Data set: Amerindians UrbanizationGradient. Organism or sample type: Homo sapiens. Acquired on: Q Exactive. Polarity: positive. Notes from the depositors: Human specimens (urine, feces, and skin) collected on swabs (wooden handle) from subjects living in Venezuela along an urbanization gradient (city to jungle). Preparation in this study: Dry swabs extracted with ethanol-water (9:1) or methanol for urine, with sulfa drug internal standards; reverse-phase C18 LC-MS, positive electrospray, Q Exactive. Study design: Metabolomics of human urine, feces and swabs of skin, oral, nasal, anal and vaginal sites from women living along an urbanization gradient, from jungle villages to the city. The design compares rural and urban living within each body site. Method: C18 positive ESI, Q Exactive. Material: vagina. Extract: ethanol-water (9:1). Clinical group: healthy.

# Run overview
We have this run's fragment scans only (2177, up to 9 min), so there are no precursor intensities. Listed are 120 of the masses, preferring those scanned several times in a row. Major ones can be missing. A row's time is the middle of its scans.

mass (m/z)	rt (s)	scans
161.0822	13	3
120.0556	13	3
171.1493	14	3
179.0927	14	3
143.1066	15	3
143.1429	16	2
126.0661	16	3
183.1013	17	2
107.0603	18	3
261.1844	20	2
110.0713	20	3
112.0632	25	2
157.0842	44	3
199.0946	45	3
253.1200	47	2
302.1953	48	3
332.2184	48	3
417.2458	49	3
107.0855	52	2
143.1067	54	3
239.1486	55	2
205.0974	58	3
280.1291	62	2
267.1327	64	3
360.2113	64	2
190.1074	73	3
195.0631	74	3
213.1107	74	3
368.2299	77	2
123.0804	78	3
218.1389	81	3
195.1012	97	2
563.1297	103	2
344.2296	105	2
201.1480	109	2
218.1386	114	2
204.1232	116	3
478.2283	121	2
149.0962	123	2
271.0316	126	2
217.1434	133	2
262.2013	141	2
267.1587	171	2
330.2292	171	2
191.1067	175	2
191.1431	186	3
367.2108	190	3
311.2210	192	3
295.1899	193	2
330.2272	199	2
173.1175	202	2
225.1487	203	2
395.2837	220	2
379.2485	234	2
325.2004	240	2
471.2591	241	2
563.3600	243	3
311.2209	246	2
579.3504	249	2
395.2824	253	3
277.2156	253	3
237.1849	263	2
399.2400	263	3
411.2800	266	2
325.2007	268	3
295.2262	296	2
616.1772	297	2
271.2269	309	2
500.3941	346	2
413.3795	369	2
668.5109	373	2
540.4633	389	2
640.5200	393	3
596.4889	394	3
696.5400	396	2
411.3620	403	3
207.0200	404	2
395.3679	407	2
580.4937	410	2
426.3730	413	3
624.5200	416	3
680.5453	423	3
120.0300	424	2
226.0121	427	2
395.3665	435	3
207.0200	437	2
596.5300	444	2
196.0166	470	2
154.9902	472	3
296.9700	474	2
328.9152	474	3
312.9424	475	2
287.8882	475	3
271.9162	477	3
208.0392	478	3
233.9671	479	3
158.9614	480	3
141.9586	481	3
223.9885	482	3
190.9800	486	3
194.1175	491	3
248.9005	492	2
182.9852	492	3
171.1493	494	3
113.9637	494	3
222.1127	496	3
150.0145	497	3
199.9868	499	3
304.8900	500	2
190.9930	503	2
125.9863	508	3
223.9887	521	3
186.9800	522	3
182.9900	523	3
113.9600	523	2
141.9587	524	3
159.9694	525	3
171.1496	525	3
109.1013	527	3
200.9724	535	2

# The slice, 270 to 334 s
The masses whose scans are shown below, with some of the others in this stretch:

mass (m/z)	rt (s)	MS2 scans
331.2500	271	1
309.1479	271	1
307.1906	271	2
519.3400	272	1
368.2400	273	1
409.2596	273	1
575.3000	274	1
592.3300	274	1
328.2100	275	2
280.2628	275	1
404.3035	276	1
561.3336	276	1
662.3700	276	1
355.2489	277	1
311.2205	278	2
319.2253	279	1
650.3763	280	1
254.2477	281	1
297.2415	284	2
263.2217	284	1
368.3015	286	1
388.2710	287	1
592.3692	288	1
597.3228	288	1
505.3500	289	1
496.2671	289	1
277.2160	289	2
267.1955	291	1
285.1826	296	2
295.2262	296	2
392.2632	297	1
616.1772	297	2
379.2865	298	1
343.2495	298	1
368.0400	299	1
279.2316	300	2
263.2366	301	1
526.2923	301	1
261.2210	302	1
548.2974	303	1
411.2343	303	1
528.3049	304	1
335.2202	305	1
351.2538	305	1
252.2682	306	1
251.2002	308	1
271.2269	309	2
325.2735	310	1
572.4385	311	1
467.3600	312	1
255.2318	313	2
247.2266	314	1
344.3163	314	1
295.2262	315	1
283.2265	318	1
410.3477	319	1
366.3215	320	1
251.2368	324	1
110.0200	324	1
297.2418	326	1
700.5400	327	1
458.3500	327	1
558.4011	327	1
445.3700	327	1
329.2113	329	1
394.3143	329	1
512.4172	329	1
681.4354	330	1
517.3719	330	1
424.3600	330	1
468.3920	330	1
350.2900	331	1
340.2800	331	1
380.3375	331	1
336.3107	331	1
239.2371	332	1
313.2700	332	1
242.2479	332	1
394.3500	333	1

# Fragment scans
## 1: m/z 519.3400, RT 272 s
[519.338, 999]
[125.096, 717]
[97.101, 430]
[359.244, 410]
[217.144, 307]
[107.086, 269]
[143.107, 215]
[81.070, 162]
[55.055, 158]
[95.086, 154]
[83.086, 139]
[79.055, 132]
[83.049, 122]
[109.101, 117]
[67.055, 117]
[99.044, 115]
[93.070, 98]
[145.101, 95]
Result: Fragments with one fitting formula: 145.101 C11H13+, 143.107 C8H15O2+, 109.101 C8H13+, 107.086 C8H11+, 97.101 C7H13+, 95.086 C7H11+, 93.070 C7H9+, 83.086 C6H11+, 83.049 C5H7O+, 81.070 C6H9+, 79.055 C6H7+, 67.055 C5H7+, 55.055 C4H7+. Formula candidates: C29H47N2O6+, score 0.32.

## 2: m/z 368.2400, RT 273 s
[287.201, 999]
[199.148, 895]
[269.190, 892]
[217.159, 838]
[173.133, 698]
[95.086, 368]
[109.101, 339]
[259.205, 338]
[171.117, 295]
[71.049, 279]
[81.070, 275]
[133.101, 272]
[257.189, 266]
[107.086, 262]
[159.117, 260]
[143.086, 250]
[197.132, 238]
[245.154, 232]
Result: Best ion formula, uncertain: C18H35NNaO5+. Another ion of the same compound would help confirm this. (p = 0.77).
Annotated peaks:
m/z 245.154 C16H21O2+
m/z 217.159 C15H21O+
m/z 199.148 C15H19+
m/z 197.132 C15H17+
m/z 173.133 C13H17+
m/z 171.117 C13H15+
m/z 159.117 C12H15+
m/z 143.086 C11H11+
m/z 109.101 C8H13+
m/z 107.086 C8H11+
m/z 95.086 C7H11+
m/z 81.070 C6H9+
m/z 71.049 C4H7O+

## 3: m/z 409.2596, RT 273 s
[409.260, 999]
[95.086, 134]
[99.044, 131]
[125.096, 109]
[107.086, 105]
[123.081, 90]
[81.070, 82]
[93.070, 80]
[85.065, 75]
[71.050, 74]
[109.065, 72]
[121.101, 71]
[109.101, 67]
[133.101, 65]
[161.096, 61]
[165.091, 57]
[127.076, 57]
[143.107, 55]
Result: Formula candidates: C23H37O6+, score 0.74; C24H33N4O2+, score 0.11. If right, neutral C23H36O6, [M+H]+. Assuming C23H37O6+: assigned product ions: 165.091 C10H13O2+, 161.096 C11H13O+, 143.107 C8H15O2+, 127.076 C7H11O2+, 123.081 C8H11O+, 109.101 C8H13+, 109.065 C7H9O+, 107.086 C8H11+, 99.044 C5H7O2+, 95.086 C7H11+, 93.070 C7H9+, 85.065 C5H9O+, 81.070 C6H9+, 71.050 C4H7O+. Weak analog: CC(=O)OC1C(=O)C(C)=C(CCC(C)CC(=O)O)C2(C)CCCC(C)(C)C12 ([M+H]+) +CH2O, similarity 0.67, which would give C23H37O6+.

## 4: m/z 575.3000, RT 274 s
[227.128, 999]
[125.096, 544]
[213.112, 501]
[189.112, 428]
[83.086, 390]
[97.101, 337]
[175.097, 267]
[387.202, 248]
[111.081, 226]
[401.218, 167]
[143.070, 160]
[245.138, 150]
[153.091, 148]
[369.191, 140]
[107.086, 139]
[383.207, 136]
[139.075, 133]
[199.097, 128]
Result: Fragments with one fitting formula: 107.086 C8H11+, 97.101 C7H13+, 83.086 C6H11+.

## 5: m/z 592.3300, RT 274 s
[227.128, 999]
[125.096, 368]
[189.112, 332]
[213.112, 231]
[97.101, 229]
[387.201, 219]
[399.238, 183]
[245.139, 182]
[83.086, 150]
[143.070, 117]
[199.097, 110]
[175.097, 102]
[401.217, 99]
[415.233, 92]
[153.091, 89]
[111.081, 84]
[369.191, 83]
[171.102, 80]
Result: Best ion formula, uncertain: C28H50NO12+.
Annotated peaks:
m/z 415.233 C21H35O8+
m/z 401.217 C20H33O8+
m/z 399.238 C21H35O7+
m/z 387.201 C19H31O8+
m/z 369.191 C19H29O7+
m/z 245.139 C12H21O5+
m/z 227.128 C12H19O4+
m/z 213.112 C11H17O4+
m/z 199.097 C10H15O4+
m/z 189.112 C9H17O4+
m/z 175.097 C8H15O4+
m/z 171.102 C9H15O3+
m/z 153.091 C9H13O2+
m/z 143.070 C7H11O3+
m/z 111.081 C7H11O+
m/z 97.101 C7H13+
m/z 83.086 C6H11+

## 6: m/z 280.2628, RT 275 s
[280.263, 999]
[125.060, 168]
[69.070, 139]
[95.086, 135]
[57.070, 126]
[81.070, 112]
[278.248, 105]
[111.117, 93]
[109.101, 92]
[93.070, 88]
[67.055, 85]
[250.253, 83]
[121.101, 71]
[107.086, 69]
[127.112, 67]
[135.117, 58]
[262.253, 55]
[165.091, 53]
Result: Best ion formula, uncertain: C18H34NO+. (p = 0.87).
Annotated peaks:
m/z 280.263 C18H34NO+ (precursor)
m/z 262.253 C18H32N+ (loss of H2O)
m/z 250.253 C17H32N+ (loss of CH2O)
m/z 127.112 C8H15O+
m/z 111.117 C8H15+
m/z 109.101 C8H13+
m/z 107.086 C8H11+
m/z 95.086 C7H11+
m/z 93.070 C7H9+
m/z 81.070 C6H9+
m/z 69.070 C5H9+
m/z 67.055 C5H7+
m/z 57.070 C4H9+

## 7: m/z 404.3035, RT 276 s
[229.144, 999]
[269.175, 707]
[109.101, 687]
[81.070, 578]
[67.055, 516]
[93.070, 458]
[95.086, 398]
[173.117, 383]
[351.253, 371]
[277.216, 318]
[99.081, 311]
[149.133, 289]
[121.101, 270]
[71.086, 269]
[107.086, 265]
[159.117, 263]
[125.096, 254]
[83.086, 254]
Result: C21H42NO6+; most likely C21H38O6 as [M+NH4]+. No structure assigned. (p = 0.96).
Annotated peaks:
m/z 351.253 C21H35O4+ (loss of 2 H2O + NH3)
m/z 277.216 C18H29O2+
m/z 229.144 C12H21O4+
m/z 173.117 C9H17O3+
m/z 159.117 C12H15+
m/z 149.133 C11H17+
m/z 109.101 C8H13+
m/z 107.086 C8H11+
m/z 99.081 C6H11O+
m/z 95.086 C7H11+
m/z 93.070 C7H9+
m/z 83.086 C6H11+
m/z 81.070 C6H9+
m/z 71.086 C5H11+
m/z 67.055 C5H7+

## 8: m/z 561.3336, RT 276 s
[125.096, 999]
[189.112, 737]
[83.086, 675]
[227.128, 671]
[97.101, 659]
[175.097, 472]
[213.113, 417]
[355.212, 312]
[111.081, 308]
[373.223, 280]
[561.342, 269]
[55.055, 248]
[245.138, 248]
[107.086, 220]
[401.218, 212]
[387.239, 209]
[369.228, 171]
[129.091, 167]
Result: Fragments with one fitting formula: 107.086 C8H11+, 97.101 C7H13+, 83.086 C6H11+, 55.055 C4H7+.

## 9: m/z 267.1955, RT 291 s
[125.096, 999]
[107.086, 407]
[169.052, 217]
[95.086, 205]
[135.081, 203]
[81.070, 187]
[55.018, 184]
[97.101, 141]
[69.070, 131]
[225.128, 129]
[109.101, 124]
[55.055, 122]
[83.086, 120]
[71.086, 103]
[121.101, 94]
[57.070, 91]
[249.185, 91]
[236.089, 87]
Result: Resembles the [M+H]+ spectrum of FA 18:2;O (m/z 297.2424); the precursor differs by -C2H6. That gives C16H26O3 ([M+H]+). The link is tentative.
Annotated peaks:
m/z 249.185 C16H25O2+ (loss of H2O)
m/z 135.081 C9H11O+
m/z 109.101 C8H13+
m/z 107.086 C8H11+
m/z 97.101 C7H13+
m/z 95.086 C7H11+
m/z 83.086 C6H11+
m/z 81.070 C6H9+
m/z 71.086 C5H11+
m/z 69.070 C5H9+
m/z 57.070 C4H9+
m/z 55.055 C4H7+
m/z 55.018 C3H3O+

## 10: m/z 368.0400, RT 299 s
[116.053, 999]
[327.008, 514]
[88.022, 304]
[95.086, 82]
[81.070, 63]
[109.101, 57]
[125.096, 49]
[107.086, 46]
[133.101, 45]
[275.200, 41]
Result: Fragments with one fitting formula: 109.101 C8H13+, 95.086 C7H11+, 81.070 C6H9+.

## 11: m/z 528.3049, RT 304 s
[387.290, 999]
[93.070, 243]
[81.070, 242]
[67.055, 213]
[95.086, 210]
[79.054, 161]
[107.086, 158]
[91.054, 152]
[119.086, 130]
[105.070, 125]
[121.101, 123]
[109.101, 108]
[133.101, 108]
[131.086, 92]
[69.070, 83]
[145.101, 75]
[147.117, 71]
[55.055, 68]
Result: The ion is C27H47NO7P+. (p = 0.99). Class: Glycerophospholipids.
Annotated peaks:
m/z 387.290 C25H39O3+
m/z 147.117 C11H15+
m/z 145.101 C11H13+
m/z 131.086 C10H11+
m/z 119.086 C9H11+
m/z 109.101 C8H13+
m/z 107.086 C8H11+
m/z 105.070 C8H9+
m/z 95.086 C7H11+
m/z 93.070 C7H9+
m/z 91.054 C7H7+
m/z 81.070 C6H9+
m/z 79.054 C6H7+
m/z 69.070 C5H9+
m/z 67.055 C5H7+
m/z 55.055 C4H7+

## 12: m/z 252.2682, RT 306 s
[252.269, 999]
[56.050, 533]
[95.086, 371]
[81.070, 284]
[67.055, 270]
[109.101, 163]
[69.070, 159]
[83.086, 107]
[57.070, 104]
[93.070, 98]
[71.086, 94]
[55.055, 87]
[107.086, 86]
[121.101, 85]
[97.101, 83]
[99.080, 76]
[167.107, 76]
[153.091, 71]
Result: The ion is C17H34N+. (p = 0.97).
Annotated peaks:
m/z 252.269 C17H34N+ (precursor)
m/z 109.101 C8H13+
m/z 107.086 C8H11+
m/z 97.101 C7H13+
m/z 95.086 C7H11+
m/z 93.070 C7H9+
m/z 83.086 C6H11+
m/z 81.070 C6H9+
m/z 71.086 C5H11+
m/z 69.070 C5H9+
m/z 67.055 C5H7+
m/z 57.070 C4H9+
m/z 56.050 C3H6N+
m/z 55.055 C4H7+

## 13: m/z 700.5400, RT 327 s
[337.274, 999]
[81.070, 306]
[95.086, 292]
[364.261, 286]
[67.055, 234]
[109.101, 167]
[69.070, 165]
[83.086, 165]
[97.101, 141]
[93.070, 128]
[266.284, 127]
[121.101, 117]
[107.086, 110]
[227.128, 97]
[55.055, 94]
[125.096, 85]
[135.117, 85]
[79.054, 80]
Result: Fragments with one fitting formula: 109.101 C8H13+, 107.086 C8H11+, 97.101 C7H13+, 95.086 C7H11+, 93.070 C7H9+, 83.086 C6H11+, 81.070 C6H9+, 79.054 C6H7+, 69.070 C5H9+, 67.055 C5H7+, 55.055 C4H7+.

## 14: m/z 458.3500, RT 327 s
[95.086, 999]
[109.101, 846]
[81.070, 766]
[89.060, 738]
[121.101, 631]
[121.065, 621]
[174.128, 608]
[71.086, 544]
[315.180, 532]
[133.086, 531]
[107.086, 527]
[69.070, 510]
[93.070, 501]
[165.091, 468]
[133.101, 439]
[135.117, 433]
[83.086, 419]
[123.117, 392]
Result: Best ion formula, uncertain: C25H48NO6+. A better scan would help confirm this. (p = 0.57).
Annotated peaks:
m/z 315.180 C16H27O6+
m/z 174.128 C12H16N+
m/z 165.091 C10H13O2+
m/z 123.117 C9H15+
m/z 121.065 C8H9O+
m/z 109.101 C8H13+
m/z 107.086 C8H11+
m/z 95.086 C7H11+
m/z 93.070 C7H9+
m/z 83.086 C6H11+
m/z 81.070 C6H9+
m/z 71.086 C5H11+
m/z 69.070 C5H9+

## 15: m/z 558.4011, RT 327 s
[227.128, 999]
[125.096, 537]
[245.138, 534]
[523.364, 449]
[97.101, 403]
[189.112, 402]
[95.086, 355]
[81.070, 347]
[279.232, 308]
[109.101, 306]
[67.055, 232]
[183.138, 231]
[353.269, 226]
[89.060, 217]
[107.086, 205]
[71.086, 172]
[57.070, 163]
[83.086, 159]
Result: Best ion formula, uncertain: C30H56NO8+.
Annotated peaks:
m/z 523.364 C30H51O7+ (loss of H2O + NH3)
m/z 353.269 C21H37O4+
m/z 279.232 C18H31O2+
m/z 245.138 C12H21O5+
m/z 227.128 C12H19O4+
m/z 189.112 C9H17O4+
m/z 183.138 C11H19O2+
m/z 109.101 C8H13+
m/z 107.086 C8H11+
m/z 97.101 C7H13+
m/z 95.086 C7H11+
m/z 83.086 C6H11+
m/z 81.070 C6H9+
m/z 71.086 C5H11+
m/z 67.055 C5H7+
m/z 57.070 C4H9+

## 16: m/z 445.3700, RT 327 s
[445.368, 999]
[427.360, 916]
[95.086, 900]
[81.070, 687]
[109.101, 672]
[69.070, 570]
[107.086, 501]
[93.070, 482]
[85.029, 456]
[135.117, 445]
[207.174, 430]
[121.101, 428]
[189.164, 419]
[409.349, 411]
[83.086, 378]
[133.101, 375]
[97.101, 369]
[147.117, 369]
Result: The ion is C29H49O3+. (p = 1.00).
Annotated peaks:
m/z 445.368 C29H49O3+ (precursor)
m/z 409.349 C29H45O+ (loss of 2 H2O)
m/z 207.174 C14H23O+
m/z 189.164 C14H21+
m/z 147.117 C11H15+
m/z 109.101 C8H13+
m/z 107.086 C8H11+
m/z 97.101 C7H13+
m/z 95.086 C7H11+
m/z 93.070 C7H9+
m/z 85.029 C4H5O2+
m/z 83.086 C6H11+
m/z 81.070 C6H9+
m/z 69.070 C5H9+

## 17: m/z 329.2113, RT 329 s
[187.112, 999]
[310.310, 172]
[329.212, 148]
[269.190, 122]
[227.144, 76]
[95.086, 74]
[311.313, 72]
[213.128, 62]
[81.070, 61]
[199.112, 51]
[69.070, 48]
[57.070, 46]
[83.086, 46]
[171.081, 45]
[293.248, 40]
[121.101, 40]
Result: Tentatively methyl 7-oxodehydroabietate, COC(=O)C1(C)CCCC2(C)c3ccc(C(C)C)cc3C(=O)CC12 or a related isomer (C21H28O3, [M+H]+). (p = 0.50). Class: Prenol lipids.
Ranked candidates for C21H28O3 [M+H]+:
methyl 7-oxodehydroabietate, COC(=O)C1(C)CCCC2(C)c3ccc(C(C)C)cc3C(=O)CC12: 0.36
COC(=O)C1(C)CCCC2(C)c3cc(O)c(C(C)C)cc3C=CC12: 0.06
C=C(C)c1cc(O)cc2c1CCC1C(C)(C(=O)OC)CCCC21C: 0.05
none of these: 0.53
Annotated peaks:
m/z 329.212 C21H29O3+ (precursor)
m/z 269.190 C19H25O+ (loss of C2H4O2)
m/z 227.144 C16H19O+
m/z 213.128 C15H17O+
m/z 199.112 C14H15O+
m/z 187.112 C13H15O+
m/z 171.081 C12H11O+
m/z 95.086 C7H11+
m/z 83.086 C6H11+
m/z 81.070 C6H9+
m/z 69.070 C5H9+
m/z 57.070 C4H9+

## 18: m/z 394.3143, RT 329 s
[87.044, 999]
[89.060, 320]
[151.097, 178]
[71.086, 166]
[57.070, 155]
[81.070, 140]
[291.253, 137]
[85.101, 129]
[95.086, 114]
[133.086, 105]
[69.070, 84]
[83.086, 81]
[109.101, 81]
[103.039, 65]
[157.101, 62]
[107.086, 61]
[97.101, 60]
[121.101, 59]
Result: Best ion formula, uncertain: C20H44NO6+. (p = 0.52).
Ranked candidates for C20H40O6 [M+NH4]+:
methyl 3-[2-[2-(2-decoxyethoxy)ethoxy]ethoxy]propanoate, CCCCCCCCCCOCCOCCOCCOCCC(=O)OC: 0.27
4-[2-[2-(2-decoxyethoxy)ethoxy]ethoxy]butanoic acid, CCCCCCCCCCOCCOCCOCCOCCCC(=O)O: 0.03
none of these: 0.70
Annotated peaks:
m/z 291.253 C16H35O4+
m/z 157.101 C12H13+
m/z 151.097 C6H15O4+
m/z 109.101 C8H13+
m/z 107.086 C8H11+
m/z 103.039 C4H7O3+
m/z 97.101 C7H13+
m/z 95.086 C7H11+
m/z 89.060 C4H9O2+
m/z 87.044 C4H7O2+
m/z 85.101 C6H13+
m/z 83.086 C6H11+
m/z 81.070 C6H9+
m/z 71.086 C5H11+
m/z 69.070 C5H9+
m/z 57.070 C4H9+

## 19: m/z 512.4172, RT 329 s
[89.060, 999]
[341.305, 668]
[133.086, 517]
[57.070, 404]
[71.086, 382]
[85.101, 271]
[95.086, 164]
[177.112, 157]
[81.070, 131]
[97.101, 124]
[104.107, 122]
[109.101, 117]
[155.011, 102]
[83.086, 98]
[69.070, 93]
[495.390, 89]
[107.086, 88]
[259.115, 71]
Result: C26H58NO8+; most likely C26H54O8 as [M+NH4]+. No structure assigned. (p = 0.74).
Ranked candidates for C26H54O8 [M+NH4]+:
Dodecylheptaglycol, CCCCCCCCCCCCOCCOCCOCCOCCOCCOCCOCCO: 0.39
CCCCCCCCCCCCC(O)COCCOCCOCCOCCOCCOCCO: 0.03
none of these: 0.58
Annotated peaks:
m/z 495.390 C26H55O8+ (loss of NH3)
m/z 177.112 C8H17O4+
m/z 109.101 C8H13+
m/z 107.086 C8H11+
m/z 97.101 C7H13+
m/z 95.086 C7H11+
m/z 89.060 C4H9O2+
m/z 85.101 C6H13+
m/z 83.086 C6H11+
m/z 81.070 C6H9+
m/z 71.086 C5H11+
m/z 69.070 C5H9+
m/z 57.070 C4H9+

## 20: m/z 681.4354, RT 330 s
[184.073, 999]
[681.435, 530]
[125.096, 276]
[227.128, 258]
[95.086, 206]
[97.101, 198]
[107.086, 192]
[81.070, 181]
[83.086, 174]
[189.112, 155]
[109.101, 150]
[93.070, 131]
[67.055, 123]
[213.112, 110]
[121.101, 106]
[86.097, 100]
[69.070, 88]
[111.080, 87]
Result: Fragments with one fitting formula: 109.101 C8H13+, 107.086 C8H11+, 97.101 C7H13+, 95.086 C7H11+, 93.070 C7H9+, 86.097 C5H12N+, 83.086 C6H11+, 81.070 C6H9+, 69.070 C5H9+, 67.055 C5H7+. Formula candidates: C41H61O8+, score 0.44.

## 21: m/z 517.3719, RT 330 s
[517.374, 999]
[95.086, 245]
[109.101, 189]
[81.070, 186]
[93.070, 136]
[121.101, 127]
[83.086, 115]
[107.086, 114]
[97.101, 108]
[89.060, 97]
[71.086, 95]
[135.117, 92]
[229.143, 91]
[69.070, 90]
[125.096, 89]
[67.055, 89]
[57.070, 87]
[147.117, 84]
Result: Comes out with scan 19, and together they fit one molecule, C26H54O8, as [M+NH4]+ there and [M+Na]+ here. From this scan alone: Best ion formula, uncertain: C28H53O8+. A better scan would help confirm this. (p = 0.74).
Annotated peaks:
m/z 517.374 C28H53O8+ (precursor)
m/z 229.143 C12H21O4+
m/z 147.117 C11H15+
m/z 109.101 C8H13+
m/z 107.086 C8H11+
m/z 97.101 C7H13+
m/z 95.086 C7H11+
m/z 93.070 C7H9+
m/z 83.086 C6H11+
m/z 81.070 C6H9+
m/z 71.086 C5H11+
m/z 69.070 C5H9+
m/z 67.055 C5H7+
m/z 57.070 C4H9+

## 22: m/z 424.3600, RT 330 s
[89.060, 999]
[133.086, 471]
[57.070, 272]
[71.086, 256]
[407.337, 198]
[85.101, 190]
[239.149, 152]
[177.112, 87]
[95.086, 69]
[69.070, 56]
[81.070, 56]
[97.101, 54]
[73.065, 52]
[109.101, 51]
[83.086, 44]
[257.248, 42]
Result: Tentatively Laureth-5, CCCCCCCCCCCCOCCOCCOCCOCCOCCO or a related isomer (C22H46O6, [M+NH4]+). (p = 0.68). Class: Organooxygen compounds.
Annotated peaks:
m/z 407.337 C22H47O6+ (loss of NH3)
m/z 239.149 C10H23O6+
m/z 109.101 C8H13+
m/z 97.101 C7H13+
m/z 95.086 C7H11+
m/z 85.101 C6H13+
m/z 83.086 C6H11+
m/z 81.070 C6H9+
m/z 73.065 C4H9O+
m/z 71.086 C5H11+
m/z 69.070 C5H9+
m/z 57.070 C4H9+

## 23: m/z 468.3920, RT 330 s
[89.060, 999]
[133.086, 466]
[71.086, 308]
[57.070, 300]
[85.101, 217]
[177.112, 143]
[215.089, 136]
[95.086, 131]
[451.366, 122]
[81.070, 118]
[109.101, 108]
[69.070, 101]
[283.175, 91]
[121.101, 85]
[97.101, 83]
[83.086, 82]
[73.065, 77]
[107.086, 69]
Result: Tentatively Hexaethylene glycol monododecyl ether, CCCCCCCCCCCCOCCOCCOCCOCCOCCOCCO or a related isomer (C24H50O7, [M+NH4]+). (p = 0.53). Class: Organooxygen compounds.
Annotated peaks:
m/z 283.175 C12H27O7+
m/z 109.101 C8H13+
m/z 107.086 C8H11+
m/z 97.101 C7H13+
m/z 95.086 C7H11+
m/z 85.101 C6H13+
m/z 83.086 C6H11+
m/z 81.070 C6H9+
m/z 73.065 C4H9O+
m/z 71.086 C5H11+
m/z 69.070 C5H9+
m/z 57.070 C4H9+

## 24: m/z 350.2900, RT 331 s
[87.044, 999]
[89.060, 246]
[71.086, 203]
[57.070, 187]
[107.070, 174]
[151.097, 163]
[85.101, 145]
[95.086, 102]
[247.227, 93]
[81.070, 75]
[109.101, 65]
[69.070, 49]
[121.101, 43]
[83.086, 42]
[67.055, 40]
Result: C18H40NO5+; most likely C18H36O5 as [M+NH4]+. No structure assigned. (p = 0.81).
Ranked candidates for C18H36O5 [M+NH4]+:
4-[2-(2-decoxyethoxy)ethoxy]butanoic acid, CCCCCCCCCCOCCOCCOCCCC(=O)O: 0.20
none of these: 0.80
Annotated peaks:
m/z 247.227 C14H31O3+
m/z 151.097 C6H15O4+
m/z 109.101 C8H13+
m/z 107.070 C4H11O3+
m/z 95.086 C7H11+
m/z 87.044 C4H7O2+
m/z 85.101 C6H13+
m/z 83.086 C6H11+
m/z 81.070 C6H9+
m/z 71.086 C5H11+
m/z 69.070 C5H9+
m/z 67.055 C5H7+
m/z 57.070 C4H9+

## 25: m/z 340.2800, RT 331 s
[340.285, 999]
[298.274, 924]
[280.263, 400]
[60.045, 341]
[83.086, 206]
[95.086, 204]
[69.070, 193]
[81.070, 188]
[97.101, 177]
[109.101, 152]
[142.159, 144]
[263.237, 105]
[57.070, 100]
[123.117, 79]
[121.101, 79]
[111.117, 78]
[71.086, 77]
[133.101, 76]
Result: Fragments with one fitting formula: 142.159 C9H20N+, 123.117 C9H15+, 111.117 C8H15+, 109.101 C8H13+, 97.101 C7H13+, 95.086 C7H11+, 83.086 C6H11+, 81.070 C6H9+, 71.086 C5H11+, 69.070 C5H9+, 60.045 C2H6NO+, 57.070 C4H9+.

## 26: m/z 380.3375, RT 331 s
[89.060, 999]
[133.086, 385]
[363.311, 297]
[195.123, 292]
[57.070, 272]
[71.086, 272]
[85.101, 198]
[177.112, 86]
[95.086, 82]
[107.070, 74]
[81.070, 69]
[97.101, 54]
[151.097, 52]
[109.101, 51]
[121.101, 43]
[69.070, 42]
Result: [M+NH4]+ of C20H42O5; probably 3,6,9,12-Tetraoxatetracosan-1-ol, CCCCCCCCCCCCOCCOCCOCCOCCO or a near isomer. (p = 0.79). Class: Organooxygen compounds.
Annotated peaks:
m/z 363.311 C20H43O5+ (loss of NH3)
m/z 195.123 C8H19O5+
m/z 151.097 C6H15O4+
m/z 109.101 C8H13+
m/z 107.070 C4H11O3+
m/z 97.101 C7H13+
m/z 95.086 C7H11+
m/z 85.101 C6H13+
m/z 81.070 C6H9+
m/z 71.086 C5H11+
m/z 69.070 C5H9+
m/z 57.070 C4H9+

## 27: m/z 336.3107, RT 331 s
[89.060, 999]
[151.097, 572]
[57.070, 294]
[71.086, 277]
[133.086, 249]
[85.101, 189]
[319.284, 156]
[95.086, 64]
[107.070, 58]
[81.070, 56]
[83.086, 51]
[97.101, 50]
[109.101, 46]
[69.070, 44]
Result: [M+NH4]+ of C18H38O4; probably Triethylene Glycol Monododecyl Ether, CCCCCCCCCCCCOCCOCCOCCO or a near isomer. (p = 0.79). Class: Organooxygen compounds.
Annotated peaks:
m/z 319.284 C18H39O4+ (loss of NH3)
m/z 151.097 C6H15O4+
m/z 109.101 C8H13+
m/z 107.070 C4H11O3+
m/z 97.101 C7H13+
m/z 95.086 C7H11+
m/z 85.101 C6H13+
m/z 83.086 C6H11+
m/z 81.070 C6H9+
m/z 71.086 C5H11+
m/z 69.070 C5H9+
m/z 57.070 C4H9+

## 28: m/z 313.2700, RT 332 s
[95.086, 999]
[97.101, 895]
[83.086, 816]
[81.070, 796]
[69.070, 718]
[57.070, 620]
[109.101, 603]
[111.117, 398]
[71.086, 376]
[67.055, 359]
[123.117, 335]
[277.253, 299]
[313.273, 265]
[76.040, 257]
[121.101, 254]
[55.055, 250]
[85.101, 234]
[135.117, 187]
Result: Fragments with one fitting formula: 111.117 C8H15+, 109.101 C8H13+, 97.101 C7H13+, 95.086 C7H11+, 85.101 C6H13+, 83.086 C6H11+, 81.070 C6H9+, 76.040 C2H6NO2+, 71.086 C5H11+, 69.070 C5H9+, 67.055 C5H7+, 57.070 C4H9+, 55.055 C4H7+.

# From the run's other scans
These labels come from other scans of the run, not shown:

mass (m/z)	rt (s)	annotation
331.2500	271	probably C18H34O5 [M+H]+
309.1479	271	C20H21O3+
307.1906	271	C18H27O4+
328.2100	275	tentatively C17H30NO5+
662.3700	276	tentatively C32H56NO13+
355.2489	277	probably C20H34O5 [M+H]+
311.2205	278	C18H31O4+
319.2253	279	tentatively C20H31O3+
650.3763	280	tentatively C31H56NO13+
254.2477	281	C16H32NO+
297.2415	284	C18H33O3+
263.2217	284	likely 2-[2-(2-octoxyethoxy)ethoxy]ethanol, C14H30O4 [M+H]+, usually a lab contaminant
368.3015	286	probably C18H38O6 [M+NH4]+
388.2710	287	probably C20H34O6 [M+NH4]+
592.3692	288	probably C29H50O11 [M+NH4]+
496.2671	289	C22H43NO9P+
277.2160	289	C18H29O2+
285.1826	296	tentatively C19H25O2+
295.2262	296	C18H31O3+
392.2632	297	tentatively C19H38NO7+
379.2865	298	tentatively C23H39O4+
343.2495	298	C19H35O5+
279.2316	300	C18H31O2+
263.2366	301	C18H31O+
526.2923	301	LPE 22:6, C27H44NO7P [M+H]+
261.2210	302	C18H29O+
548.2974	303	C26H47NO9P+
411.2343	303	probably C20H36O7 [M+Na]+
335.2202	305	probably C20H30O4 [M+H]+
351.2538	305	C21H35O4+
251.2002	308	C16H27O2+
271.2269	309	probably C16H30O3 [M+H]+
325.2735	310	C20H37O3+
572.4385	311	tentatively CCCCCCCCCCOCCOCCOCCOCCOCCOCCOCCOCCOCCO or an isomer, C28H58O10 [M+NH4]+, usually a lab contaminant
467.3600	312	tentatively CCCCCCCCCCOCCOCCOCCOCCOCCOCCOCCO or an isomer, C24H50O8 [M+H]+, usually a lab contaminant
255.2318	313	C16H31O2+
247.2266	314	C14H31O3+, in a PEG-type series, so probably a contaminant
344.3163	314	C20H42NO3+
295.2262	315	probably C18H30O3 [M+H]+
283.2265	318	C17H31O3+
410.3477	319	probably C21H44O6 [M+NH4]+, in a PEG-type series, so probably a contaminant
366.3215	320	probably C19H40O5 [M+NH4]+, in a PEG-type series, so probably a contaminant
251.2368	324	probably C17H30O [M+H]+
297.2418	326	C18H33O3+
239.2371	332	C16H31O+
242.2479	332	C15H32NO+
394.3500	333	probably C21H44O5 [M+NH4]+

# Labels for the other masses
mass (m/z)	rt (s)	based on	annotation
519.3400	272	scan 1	no label
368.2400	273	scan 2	tentatively C18H35NNaO5+
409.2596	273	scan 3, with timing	probably [M+Na]+ of the molecule that gives 404.3035 (C21H38O6)
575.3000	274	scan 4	no label
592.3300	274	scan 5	tentatively C28H50NO12+
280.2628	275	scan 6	tentatively C18H34NO+
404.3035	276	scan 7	probably C21H38O6 [M+NH4]+
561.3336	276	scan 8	no label
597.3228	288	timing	probably [M+Na]+ of the molecule that gives 592.3692 (C29H50O11)
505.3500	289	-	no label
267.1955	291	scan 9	probably C16H26O3 [M+H]+
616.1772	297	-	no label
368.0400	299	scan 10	no label
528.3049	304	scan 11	C27H47NO7P+
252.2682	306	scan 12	C17H34N+
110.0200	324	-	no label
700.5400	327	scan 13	no label
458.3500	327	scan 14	tentatively C25H48NO6+
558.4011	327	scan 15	tentatively C30H56NO8+
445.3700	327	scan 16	C29H49O3+
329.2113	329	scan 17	tentatively methyl 7-oxodehydroabietate or an isomer, C21H28O3 [M+H]+
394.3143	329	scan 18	tentatively C20H44NO6+
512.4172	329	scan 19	probably C26H54O8 [M+NH4]+
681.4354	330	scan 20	no label
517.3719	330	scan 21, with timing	tentatively C28H53O8+, though it may just be [M+Na]+ of the molecule that gives 512.4172 (C26H54O8)
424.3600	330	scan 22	tentatively Laureth-5 or an isomer, C22H46O6 [M+NH4]+, usually a lab contaminant
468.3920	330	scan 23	tentatively Hexaethylene glycol monododecyl ether or an isomer, C24H50O7 [M+NH4]+, usually a lab contaminant
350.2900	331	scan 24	probably C18H36O5 [M+NH4]+
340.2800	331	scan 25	no label
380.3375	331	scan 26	likely 3,6,9,12-Tetraoxatetracosan-1-ol or an isomer, C20H42O5 [M+NH4]+, usually a lab contaminant
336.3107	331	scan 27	likely Triethylene Glycol Monododecyl Ether or an isomer, C18H38O4 [M+NH4]+, usually a lab contaminant
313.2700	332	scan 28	no label

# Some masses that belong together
- At 276 s, 2 masses probably come from one molecule, C21H38O6: 404.3035 [M+NH4]+ and 409.2596 [M+Na]+.
- At 288 s, 2 masses probably come from one molecule, C29H50O11: 592.3692 [M+NH4]+ and 597.3228 [M+Na]+.